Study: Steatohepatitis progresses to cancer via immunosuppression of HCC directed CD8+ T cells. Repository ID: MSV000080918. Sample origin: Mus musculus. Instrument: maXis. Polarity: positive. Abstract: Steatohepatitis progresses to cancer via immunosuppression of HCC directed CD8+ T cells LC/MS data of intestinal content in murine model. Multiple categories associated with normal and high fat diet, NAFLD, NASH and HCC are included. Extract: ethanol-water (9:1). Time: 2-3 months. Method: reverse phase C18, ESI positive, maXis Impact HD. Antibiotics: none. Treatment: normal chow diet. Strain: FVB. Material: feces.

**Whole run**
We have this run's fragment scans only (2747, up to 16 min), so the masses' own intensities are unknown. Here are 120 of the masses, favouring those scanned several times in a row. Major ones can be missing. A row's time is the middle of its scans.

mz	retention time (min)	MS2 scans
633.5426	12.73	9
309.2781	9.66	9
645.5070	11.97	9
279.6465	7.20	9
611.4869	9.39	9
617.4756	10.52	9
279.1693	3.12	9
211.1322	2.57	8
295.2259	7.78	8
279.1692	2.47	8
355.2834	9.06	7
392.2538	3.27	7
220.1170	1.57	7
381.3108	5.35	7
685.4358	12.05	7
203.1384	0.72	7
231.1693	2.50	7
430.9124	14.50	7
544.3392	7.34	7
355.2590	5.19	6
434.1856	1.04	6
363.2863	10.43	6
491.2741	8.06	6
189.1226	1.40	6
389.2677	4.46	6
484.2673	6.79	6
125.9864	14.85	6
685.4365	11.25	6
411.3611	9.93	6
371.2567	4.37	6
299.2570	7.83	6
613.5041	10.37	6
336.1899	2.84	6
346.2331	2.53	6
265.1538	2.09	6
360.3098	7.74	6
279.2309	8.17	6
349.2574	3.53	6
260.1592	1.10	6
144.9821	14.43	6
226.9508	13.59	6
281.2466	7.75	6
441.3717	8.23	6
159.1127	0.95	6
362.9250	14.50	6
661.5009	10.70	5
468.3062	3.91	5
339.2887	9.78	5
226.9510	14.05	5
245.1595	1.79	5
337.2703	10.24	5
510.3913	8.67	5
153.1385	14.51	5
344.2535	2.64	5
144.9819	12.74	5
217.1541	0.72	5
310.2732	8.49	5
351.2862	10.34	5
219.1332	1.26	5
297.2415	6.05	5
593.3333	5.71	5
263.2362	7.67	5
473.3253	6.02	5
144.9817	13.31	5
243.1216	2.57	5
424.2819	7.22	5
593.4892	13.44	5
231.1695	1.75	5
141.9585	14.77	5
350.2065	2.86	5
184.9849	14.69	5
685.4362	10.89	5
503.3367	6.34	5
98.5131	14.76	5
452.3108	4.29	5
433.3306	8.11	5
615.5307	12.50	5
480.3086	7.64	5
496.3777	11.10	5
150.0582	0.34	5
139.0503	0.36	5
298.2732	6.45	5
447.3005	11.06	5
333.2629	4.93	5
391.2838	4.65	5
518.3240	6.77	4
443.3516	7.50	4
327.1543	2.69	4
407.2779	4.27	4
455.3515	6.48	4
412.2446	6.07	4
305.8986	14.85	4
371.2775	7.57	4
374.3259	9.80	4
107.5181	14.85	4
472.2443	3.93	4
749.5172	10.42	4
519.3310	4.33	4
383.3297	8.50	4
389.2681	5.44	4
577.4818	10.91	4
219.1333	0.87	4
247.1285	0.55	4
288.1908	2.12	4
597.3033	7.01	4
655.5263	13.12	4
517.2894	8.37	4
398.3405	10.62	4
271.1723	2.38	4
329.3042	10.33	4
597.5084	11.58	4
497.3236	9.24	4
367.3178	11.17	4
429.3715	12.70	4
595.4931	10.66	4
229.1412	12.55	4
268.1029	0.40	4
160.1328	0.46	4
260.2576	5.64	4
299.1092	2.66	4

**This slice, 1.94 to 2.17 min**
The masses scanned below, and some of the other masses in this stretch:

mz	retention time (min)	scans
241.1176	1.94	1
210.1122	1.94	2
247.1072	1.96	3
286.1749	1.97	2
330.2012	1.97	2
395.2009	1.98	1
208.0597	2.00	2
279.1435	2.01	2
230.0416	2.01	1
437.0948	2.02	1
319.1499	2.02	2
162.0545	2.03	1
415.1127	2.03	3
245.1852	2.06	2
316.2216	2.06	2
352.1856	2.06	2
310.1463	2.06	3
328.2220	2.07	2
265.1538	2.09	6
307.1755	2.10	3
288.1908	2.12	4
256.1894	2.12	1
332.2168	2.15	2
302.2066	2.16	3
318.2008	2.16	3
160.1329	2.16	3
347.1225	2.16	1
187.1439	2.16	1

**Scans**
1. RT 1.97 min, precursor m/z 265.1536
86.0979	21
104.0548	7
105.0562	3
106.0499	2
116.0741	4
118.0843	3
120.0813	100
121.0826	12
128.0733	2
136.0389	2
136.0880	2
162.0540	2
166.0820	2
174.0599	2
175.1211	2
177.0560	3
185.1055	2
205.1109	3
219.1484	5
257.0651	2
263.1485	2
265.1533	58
Likely formula C14H20N2O3 ([M+H]+, ion C14H21N2O3+). A better scan would help confirm this.
Peak formulas, by exact mass:
  120.0813 C8H10N+
  219.1484 C13H19N2O+ (loss of CH2O2)
  265.1533 C14H21N2O3+ (precursor)

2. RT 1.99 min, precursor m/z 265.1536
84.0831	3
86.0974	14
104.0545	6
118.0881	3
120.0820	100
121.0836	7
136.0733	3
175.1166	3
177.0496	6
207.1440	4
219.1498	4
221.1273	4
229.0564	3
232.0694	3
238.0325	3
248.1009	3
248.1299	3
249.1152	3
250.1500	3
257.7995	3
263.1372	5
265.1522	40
Composition C14H21N2O3+; not identified further. A better scan would help confirm this.

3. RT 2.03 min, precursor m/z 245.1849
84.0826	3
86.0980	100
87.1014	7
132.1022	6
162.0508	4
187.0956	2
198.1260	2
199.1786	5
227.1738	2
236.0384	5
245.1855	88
Composition C12H25N2O3+; not identified further. A better scan would help confirm this. Much of the strong signal is not assigned to this ion.

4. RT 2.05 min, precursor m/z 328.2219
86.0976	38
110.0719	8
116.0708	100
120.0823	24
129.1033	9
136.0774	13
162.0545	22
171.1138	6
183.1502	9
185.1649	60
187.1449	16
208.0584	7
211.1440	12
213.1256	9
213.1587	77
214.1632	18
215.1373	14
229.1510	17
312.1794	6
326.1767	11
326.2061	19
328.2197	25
Likely formula C16H29N3O4 ([M+H]+, ion C16H30N3O4+).
Candidates for C16H29N3O4 [M+H]+, with the chance of each:
  Val-Leu-Pro, CC(C)CC(NC(=O)C(N)C(C)C)C(=O)N1CCCC1C(=O)O, p=0.04
  Leu-Val-Pro, CC(C)CC(N)C(=O)NC(C(=O)N1CCCC1C(=O)O)C(C)C, p=0.04
  Val-Ile-Pro, CCC(C)C(NC(=O)C(N)C(C)C)C(=O)N1CCCC1C(=O)O, p=0.03
  Ile-Val-Pro, CCC(C)C(N)C(=O)NC(C(=O)N1CCCC1C(=O)O)C(C)C, p=0.03
  none of these, p=0.86
Peak formulas, by exact mass:
  110.0719 C5H8N3+
  116.0708 C5H10NO2+
  162.0545 C9H8NO2+
  171.1138 C8H15N2O2+
  185.1649 C10H21N2O+
  187.1449 C9H19N2O2+
  211.1440 C11H19N2O2+
  213.1587 C11H21N2O2+
  328.2197 C16H30N3O4+ (precursor)

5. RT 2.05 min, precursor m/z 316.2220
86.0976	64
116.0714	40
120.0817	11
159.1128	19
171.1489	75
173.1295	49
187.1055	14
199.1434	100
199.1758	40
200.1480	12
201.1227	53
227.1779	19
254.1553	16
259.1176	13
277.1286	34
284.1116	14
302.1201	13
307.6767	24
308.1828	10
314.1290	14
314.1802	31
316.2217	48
Best ion formula, uncertain: C15H30N3O4+. A better scan would help confirm this.

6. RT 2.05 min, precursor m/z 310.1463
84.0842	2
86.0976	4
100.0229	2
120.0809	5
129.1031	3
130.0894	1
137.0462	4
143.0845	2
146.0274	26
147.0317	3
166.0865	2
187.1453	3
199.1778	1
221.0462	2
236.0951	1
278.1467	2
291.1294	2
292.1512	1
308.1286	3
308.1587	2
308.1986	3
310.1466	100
Best ion formula, uncertain: C16H24NO3S+.
Peak formulas, by exact mass:
  120.0809 C8H10N+
  137.0462 C7H7NO2+•
  146.0274 C5H8NO2S+
  166.0865 C9H12NO2+
  310.1466 C16H24NO3S+ (precursor)

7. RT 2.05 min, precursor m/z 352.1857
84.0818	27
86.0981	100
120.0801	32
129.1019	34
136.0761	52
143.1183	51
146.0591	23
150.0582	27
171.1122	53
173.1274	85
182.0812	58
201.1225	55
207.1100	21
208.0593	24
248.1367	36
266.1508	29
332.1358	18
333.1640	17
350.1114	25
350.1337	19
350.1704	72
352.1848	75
Best ion formula, uncertain: C17H26N3O5+.

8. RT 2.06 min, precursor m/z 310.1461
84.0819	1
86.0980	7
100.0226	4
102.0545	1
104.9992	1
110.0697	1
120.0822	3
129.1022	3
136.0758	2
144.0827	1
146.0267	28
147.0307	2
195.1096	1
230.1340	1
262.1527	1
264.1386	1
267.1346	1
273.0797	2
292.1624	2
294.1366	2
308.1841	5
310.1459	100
Best ion formula, uncertain: C16H24NO3S+.
Candidates for C16H23NO3S [M+H]+, with the chance of each:
  CCC(C)(C)c1ccc(OCC2NC(C(=O)O)CS2)cc1, p=0.15
  none of these, p=0.85
Peak formulas, by exact mass:
  102.0545 C4H8NO2+
  136.0758 C8H10NO+
  146.0267 C5H8NO2S+
  310.1459 C16H24NO3S+ (precursor)

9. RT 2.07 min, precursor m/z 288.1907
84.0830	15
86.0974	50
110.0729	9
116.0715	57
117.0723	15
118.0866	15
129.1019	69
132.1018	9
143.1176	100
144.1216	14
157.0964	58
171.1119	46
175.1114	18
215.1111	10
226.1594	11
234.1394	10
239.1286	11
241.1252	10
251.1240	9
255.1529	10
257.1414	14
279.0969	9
Small ions: 132.1018 C6H14NO2+, 118.0866 C5H12NO2+. Tentative formulas, best first: C13H26N3O4+, score 0.14.

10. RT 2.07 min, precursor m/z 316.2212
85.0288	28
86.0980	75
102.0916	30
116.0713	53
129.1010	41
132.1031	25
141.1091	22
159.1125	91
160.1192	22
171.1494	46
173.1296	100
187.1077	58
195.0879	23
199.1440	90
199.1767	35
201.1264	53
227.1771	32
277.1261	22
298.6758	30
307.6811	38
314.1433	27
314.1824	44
Best ion formula, uncertain: C15H30N3O4+. A better scan would help confirm this.

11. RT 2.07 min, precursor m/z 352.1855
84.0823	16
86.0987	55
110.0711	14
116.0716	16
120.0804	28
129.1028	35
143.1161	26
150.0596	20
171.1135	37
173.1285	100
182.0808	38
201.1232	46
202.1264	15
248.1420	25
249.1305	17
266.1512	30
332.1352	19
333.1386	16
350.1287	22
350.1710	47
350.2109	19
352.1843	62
Small ions: 173.1285 C8H17N2O2+, 129.1028 C6H13N2O+, 120.0804 C8H10N+, 110.0711 C5H8N3+. Commonly read as 120.0804 (phenylalanine immonium), though other structures fit.

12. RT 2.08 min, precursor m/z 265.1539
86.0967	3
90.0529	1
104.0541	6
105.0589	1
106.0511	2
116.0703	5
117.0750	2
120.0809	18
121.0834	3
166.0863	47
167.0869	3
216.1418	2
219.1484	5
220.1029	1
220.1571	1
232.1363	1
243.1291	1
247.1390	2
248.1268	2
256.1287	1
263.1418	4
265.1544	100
Likely formula C14H20N2O3 ([M+H]+, ion C14H21N2O3+). Likely class: Carboxylic acids and derivatives. A better scan would help confirm this.
Candidates for C14H20N2O3 [M+H]+, with the chance of each:
  2-(5-aminopentanoylamino)-3-phenylpropanoic acid, NCCCCC(=O)NC(Cc1ccccc1)C(=O)O, p=0.31
  2-(4-aminopentanoylamino)-3-phenylpropanoic acid, CC(N)CCC(=O)NC(Cc1ccccc1)C(=O)O, p=0.05
  Valylphenylalanine, CC(C)C(N)C(=O)NC(Cc1ccccc1)C(=O)O, p=0.03
  none of these, p=0.61
Peak formulas, by exact mass:
  86.0967 C5H12N+
  116.0703 C5H10NO2+
  120.0809 C8H10N+
  166.0863 C9H12NO2+ (loss of C5H9NO)
  219.1484 C13H19N2O+ (loss of CH2O2)
  265.1544 C14H21N2O3+ (precursor)

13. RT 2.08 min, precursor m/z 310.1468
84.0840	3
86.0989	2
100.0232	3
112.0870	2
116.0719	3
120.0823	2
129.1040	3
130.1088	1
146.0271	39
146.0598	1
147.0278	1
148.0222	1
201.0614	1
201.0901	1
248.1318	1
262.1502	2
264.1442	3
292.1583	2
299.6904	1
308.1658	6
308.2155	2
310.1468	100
Best ion formula, uncertain: C16H24NO3S+.
Peak formulas, by exact mass:
  146.0271 C5H8NO2S+
  310.1468 C16H24NO3S+ (precursor)

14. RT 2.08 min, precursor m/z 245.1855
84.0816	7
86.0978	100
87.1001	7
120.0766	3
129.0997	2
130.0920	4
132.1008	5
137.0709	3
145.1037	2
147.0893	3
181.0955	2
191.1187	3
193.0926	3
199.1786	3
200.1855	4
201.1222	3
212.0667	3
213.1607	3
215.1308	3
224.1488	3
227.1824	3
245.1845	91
Composition C12H25N2O3+; not identified further. A better scan would help confirm this.

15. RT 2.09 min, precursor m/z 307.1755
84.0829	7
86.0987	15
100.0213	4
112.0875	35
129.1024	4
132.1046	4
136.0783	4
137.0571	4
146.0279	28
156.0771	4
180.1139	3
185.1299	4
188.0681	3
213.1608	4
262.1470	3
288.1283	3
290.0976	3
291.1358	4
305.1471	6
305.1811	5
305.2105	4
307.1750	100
Small ions: 129.1024 C6H13N2O+.

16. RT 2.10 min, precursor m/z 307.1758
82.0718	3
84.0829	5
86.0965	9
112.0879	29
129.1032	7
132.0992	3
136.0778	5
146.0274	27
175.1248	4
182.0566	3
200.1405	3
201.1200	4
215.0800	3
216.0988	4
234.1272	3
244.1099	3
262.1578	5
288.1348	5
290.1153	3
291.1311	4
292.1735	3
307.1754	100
Small ions: 86.0965 C5H12N+. Commonly read as 86.0965 (leucine or isoleucine immonium), though other structures fit.

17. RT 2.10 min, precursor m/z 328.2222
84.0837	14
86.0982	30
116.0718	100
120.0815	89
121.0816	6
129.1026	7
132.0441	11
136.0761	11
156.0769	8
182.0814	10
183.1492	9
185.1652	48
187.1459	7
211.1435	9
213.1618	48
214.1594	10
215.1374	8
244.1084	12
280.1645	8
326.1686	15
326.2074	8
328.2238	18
Likely formula C16H29N3O4 ([M+H]+, ion C16H30N3O4+).

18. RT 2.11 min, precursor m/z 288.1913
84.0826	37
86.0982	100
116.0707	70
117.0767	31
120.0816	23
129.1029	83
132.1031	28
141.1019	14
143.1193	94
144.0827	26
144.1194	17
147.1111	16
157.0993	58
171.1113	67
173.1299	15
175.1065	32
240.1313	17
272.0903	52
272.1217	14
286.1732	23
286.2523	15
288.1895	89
Small ions: 129.1029 C6H13N2O+, 116.0707 C5H10NO2+.

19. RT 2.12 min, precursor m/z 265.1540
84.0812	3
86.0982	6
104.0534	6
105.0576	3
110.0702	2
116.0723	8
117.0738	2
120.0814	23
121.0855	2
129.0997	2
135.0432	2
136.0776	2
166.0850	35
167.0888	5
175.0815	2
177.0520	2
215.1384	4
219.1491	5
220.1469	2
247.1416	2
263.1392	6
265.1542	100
Composition C14H21N2O3+; not identified further. A better scan would help confirm this.

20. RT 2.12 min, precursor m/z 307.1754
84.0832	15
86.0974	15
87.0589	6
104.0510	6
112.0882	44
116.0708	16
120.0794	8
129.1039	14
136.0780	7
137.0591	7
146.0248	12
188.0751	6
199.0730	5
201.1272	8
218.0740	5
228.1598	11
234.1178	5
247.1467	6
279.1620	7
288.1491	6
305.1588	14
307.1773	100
Small ions: 116.0708 C5H10NO2+.

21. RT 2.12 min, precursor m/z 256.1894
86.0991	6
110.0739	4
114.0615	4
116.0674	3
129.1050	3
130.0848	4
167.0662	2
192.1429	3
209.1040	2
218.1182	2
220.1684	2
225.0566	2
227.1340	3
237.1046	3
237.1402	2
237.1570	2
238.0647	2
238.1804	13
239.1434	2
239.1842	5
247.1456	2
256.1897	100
Best ion formula, uncertain: C14H26NO3+.

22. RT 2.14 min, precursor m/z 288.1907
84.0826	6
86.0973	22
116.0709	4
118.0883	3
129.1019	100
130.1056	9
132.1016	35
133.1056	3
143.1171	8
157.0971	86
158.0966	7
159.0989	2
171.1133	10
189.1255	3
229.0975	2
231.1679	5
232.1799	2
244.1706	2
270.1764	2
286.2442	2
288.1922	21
Likely formula C13H25N3O4 ([M+H]+, ion C13H26N3O4+).
Candidates for C13H25N3O4 [M+H]+, with the chance of each:
  Gly-Val-Leu, CC(C)CC(NC(=O)C(NC(=O)CN)C(C)C)C(=O)O, p=0.16
  Gly-Leu-Val, CC(C)CC(NC(=O)CN)C(=O)NC(C(=O)O)C(C)C, p=0.11
  Gly-Val-Ile, CCC(C)C(NC(=O)C(NC(=O)CN)C(C)C)C(=O)O, p=0.09
  Gly-Ile-Val, CCC(C)C(NC(=O)CN)C(=O)NC(C(=O)O)C(C)C, p=0.07
  none of these, p=0.57
Peak formulas, by exact mass:
  86.0973 C5H12N+
  129.1019 C6H13N2O+
  132.1016 C6H14NO2+
  143.1171 C7H15N2O+
  157.0971 C7H13N2O2+
  158.0966 C11H12N+
  171.1133 C8H15N2O2+
  288.1922 C13H26N3O4+ (precursor)

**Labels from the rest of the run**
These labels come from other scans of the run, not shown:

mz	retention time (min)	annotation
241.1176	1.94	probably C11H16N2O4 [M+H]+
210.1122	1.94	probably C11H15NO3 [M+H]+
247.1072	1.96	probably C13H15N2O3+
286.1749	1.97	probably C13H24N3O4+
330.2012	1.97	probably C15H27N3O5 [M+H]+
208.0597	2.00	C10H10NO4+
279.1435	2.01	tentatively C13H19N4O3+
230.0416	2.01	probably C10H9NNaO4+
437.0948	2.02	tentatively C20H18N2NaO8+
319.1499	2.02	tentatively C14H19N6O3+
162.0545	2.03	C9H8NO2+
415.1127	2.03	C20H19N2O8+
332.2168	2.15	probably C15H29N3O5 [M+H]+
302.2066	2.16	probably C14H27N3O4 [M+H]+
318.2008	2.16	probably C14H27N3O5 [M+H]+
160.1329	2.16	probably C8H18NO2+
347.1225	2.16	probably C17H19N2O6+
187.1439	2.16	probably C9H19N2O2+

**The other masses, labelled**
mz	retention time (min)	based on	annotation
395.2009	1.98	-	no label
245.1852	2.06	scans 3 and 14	probably C12H25N2O3+ (the spectrum may be mixed)
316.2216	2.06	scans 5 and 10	tentatively C15H30N3O4+
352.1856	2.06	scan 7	tentatively C17H26N3O5+
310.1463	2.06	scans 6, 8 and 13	tentatively C16H24NO3S+
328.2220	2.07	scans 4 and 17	probably C16H29N3O4 [M+H]+
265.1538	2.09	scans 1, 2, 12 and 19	probably C14H20N2O3 [M+H]+
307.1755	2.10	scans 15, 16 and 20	no label
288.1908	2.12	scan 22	probably C13H25N3O4 [M+H]+
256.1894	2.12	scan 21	tentatively C14H26NO3+